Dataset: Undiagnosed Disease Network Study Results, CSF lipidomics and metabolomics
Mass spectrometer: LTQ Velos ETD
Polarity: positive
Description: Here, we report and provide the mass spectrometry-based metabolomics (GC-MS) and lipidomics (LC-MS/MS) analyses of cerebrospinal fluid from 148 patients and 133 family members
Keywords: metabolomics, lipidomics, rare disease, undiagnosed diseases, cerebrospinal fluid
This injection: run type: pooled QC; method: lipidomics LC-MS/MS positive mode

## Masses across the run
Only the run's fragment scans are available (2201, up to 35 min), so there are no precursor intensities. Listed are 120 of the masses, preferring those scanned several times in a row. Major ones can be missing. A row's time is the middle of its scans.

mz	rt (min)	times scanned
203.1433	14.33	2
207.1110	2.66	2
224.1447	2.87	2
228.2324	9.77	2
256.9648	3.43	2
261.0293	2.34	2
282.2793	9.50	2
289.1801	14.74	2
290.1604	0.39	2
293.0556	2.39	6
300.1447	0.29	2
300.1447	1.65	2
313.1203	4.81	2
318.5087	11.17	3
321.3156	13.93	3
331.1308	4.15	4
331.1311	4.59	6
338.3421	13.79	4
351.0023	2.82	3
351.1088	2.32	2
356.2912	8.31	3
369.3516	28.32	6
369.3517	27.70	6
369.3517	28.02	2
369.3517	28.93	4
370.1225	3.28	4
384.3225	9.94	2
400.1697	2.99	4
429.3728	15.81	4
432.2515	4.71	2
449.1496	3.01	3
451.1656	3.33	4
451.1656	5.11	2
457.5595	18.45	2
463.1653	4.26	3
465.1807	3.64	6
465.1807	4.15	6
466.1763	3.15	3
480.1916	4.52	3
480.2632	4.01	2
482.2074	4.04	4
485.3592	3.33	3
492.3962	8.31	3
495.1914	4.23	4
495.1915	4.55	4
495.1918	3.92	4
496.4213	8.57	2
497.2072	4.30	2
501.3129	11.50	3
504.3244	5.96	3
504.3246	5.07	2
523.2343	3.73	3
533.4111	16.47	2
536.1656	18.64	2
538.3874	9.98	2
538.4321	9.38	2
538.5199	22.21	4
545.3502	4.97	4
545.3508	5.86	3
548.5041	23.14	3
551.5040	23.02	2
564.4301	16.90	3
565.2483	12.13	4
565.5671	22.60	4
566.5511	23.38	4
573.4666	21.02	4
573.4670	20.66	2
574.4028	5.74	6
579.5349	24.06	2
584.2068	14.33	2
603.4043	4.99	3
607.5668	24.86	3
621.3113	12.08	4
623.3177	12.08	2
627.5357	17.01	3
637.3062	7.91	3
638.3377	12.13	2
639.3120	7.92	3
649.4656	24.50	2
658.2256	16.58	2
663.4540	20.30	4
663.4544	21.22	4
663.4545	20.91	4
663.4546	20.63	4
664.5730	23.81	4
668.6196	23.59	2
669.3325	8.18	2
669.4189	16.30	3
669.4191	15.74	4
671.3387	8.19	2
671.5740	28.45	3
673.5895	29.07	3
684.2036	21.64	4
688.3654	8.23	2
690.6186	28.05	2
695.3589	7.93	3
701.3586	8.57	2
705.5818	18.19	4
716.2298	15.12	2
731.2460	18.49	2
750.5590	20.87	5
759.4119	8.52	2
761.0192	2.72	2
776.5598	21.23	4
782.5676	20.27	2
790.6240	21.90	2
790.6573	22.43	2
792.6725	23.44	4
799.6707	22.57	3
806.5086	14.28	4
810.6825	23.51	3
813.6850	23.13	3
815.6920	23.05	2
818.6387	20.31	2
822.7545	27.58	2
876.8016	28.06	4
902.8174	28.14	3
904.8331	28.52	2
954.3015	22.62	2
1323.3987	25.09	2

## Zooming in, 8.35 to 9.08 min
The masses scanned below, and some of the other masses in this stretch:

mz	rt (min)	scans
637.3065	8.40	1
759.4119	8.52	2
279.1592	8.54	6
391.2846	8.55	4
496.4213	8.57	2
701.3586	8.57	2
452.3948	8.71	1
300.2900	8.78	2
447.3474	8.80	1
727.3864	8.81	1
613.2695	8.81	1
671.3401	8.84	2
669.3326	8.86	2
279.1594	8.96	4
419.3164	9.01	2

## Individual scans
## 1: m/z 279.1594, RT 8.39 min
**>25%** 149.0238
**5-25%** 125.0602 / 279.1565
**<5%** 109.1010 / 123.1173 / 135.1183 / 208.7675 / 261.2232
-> Tentatively Dibutyl phthalate, CCCCOC(=O)c1ccccc1C(=O)OCCCC or a related isomer (C16H22O4, [M+H]+). Likely class: Benzene and substituted derivatives.
Assigned peaks: 279.1565 precursor; 149.0238 C8H5O3+; 125.0602 C7H9O2+

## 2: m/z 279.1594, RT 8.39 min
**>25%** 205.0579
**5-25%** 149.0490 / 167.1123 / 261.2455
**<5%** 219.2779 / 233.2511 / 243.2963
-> The ion is C16H23O4+. A better scan would help confirm this. Some main peaks are unassigned, so the spectrum may be mixed.

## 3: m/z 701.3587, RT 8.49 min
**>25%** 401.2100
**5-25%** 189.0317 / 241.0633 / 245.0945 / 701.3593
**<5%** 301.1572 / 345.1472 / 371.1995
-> Best ion formula, uncertain: C35H59O10P2+.
Assigned peaks: 701.3593 precursor; 401.2100 C20H34O6P+; 245.0945 C11H18O4P+; 241.0633 C11H14O4P+; 189.0317 C7H10O4P+

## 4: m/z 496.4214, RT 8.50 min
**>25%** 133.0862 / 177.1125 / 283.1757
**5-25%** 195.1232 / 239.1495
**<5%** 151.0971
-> Likely formula C26H54O7 ([M+NH4]+, ion C26H58NO7+). Likely class: Organooxygen compounds.
Structure candidates for C26H54O7 [M+NH4]+, most likely first: 3,6,9,12,15,18-Hexaoxadotriacontan-1-ol, CCCCCCCCCCCCCCOCCOCCOCCOCCOCCOCCO 0.43; CCCCCCCCCCCCC(C)OCCOCCOCCOCCOCCOCCO (in silico) 0.07; other 0.50
Assigned peaks: 283.1757 C12H27O7+; 239.1495 C10H23O6+; 195.1232 C8H19O5+

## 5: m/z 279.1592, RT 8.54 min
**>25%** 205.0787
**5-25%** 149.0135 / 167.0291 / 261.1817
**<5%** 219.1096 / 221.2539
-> The ion is C16H23O4+. A better scan would help confirm this. Some main peaks are unassigned, so the spectrum may be mixed.

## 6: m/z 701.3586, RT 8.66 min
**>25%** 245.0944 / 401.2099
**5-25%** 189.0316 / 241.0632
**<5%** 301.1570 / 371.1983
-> Best ion formula, uncertain: C35H59O10P2+.
Assigned peaks: 401.2099 C20H34O6P+; 245.0944 C11H18O4P+; 241.0632 C11H14O4P+; 189.0316 C7H10O4P+

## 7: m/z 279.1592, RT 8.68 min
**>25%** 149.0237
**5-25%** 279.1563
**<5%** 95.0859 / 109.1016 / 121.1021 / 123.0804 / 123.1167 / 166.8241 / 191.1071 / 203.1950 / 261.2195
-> Tentatively Dibutyl phthalate, CCCCOC(=O)c1ccccc1C(=O)OCCCC or a related isomer (C16H22O4, [M+H]+). Likely class: Benzene and substituted derivatives.
Assigned peaks: 279.1563 precursor; 149.0237 C8H5O3+

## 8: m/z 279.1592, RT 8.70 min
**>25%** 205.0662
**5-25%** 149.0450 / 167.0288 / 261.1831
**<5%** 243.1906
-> The ion is C16H23O4+. A better scan would help confirm this. Some main peaks are unassigned, so the spectrum may be mixed.

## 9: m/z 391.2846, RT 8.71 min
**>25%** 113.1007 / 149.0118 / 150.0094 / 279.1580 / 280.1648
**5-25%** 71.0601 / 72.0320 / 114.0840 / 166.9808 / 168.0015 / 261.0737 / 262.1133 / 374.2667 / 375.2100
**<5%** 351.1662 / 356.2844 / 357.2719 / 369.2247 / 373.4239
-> Best ion formula, uncertain: C24H39O4+.

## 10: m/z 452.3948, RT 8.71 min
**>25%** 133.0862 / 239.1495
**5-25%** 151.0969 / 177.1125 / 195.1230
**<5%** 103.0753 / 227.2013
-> Tentatively CCCCCCCCCCCCCCOCCOCCOCCOCCOCCO or a related isomer (C24H50O6, [M+NH4]+). Likely class: Organooxygen compounds.
Assigned peaks: 239.1495 C10H23O6+; 195.1230 C8H19O5+; 151.0969 C6H15O4+

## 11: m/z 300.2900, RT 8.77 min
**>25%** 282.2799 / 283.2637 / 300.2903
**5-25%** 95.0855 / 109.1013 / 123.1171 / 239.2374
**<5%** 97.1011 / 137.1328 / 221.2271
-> [M+H]+ of C18H37NO2; probably Palmitoylethanolamide, CCCCCCCCCCCCCCCC(=O)NCCO or a near isomer. Likely class: Organonitrogen compounds.
Assigned peaks: 300.2903 precursor; 283.2637 C18H35O2+ loss of NH3; 282.2799 C18H36NO+ loss of H2O; 239.2374 C16H31O+ loss of C2H7NO; 123.1171 C9H15+; 109.1013 C8H13+; 95.0855 C7H11+

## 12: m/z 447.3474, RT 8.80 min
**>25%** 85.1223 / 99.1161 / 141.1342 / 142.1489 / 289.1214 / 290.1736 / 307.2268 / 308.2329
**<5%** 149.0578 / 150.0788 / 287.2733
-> Best ion formula, uncertain: C28H47O4+. Some main peaks are unassigned, so the spectrum may be mixed.

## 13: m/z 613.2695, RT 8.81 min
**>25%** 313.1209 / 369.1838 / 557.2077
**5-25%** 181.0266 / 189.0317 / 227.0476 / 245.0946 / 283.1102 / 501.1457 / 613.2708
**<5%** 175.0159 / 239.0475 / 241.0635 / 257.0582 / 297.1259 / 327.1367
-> Neutral losses: C4H8 to 557.2077. Formula candidates: C30H47O9P2+ 0.26.

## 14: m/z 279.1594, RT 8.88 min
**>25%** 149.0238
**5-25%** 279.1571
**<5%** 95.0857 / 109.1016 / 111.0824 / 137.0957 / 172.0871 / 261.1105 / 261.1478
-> Tentatively Dibutyl phthalate, CCCCOC(=O)c1ccccc1C(=O)OCCCC or a related isomer (C16H22O4, [M+H]+). Likely class: Benzene and substituted derivatives.
Assigned peaks: 279.1571 precursor; 149.0238 C8H5O3+; 137.0957 C9H13O+

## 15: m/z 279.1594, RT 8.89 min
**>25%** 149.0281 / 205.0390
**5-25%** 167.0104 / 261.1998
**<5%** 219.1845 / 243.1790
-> The ion is C16H23O4+. A better scan would help confirm this. Some main peaks are unassigned, so the spectrum may be mixed.

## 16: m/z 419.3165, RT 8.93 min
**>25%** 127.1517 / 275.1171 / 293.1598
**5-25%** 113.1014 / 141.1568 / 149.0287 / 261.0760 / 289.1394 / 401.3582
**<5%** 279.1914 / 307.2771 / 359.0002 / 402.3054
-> Best ion formula, uncertain: C26H43O4+. Some main peaks are unassigned, so the spectrum may be mixed.

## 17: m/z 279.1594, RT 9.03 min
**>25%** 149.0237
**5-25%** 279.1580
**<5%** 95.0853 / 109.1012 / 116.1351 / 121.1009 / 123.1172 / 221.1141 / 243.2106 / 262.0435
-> Tentatively Dibutyl phthalate, CCCCOC(=O)c1ccccc1C(=O)OCCCC or a related isomer (C16H22O4, [M+H]+). Likely class: Benzene and substituted derivatives.
Assigned peaks: 279.1580 precursor; 149.0237 C8H5O3+

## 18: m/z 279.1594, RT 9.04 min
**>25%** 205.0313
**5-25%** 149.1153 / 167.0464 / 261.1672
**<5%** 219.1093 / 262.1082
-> The ion is C16H23O4+. A better scan would help confirm this. Some main peaks are unassigned, so the spectrum may be mixed.

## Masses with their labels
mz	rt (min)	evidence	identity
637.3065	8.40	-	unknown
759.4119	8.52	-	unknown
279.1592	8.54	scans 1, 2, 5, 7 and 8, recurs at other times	tentatively Dibutyl phthalate or an isomer, C16H22O4 [M+H]+, usually a lab contaminant (perhaps background, or a peak's tail)
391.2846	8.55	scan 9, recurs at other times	tentatively C24H39O4+ (perhaps background, or a peak's tail)
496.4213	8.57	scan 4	probably C26H54O7 [M+NH4]+
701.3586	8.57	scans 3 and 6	tentatively C35H59O10P2+
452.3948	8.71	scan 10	tentatively CCCCCCCCCCCCCCOCCOCCOCCOCCOCCO or an isomer, C24H50O6 [M+NH4]+, usually a lab contaminant
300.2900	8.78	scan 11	likely Palmitoylethanolamide or an isomer, C18H37NO2 [M+H]+
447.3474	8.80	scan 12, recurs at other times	tentatively C28H47O4+ (the spectrum may be mixed) (perhaps background, or a peak's tail)
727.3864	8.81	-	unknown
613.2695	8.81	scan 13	unknown
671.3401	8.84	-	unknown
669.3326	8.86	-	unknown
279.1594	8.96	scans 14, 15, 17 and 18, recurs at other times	tentatively Dibutyl phthalate or an isomer, C16H22O4 [M+H]+, usually a lab contaminant (perhaps background, or a peak's tail)
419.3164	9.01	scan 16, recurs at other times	tentatively C26H43O4+ (the spectrum may be mixed) (perhaps background, or a peak's tail)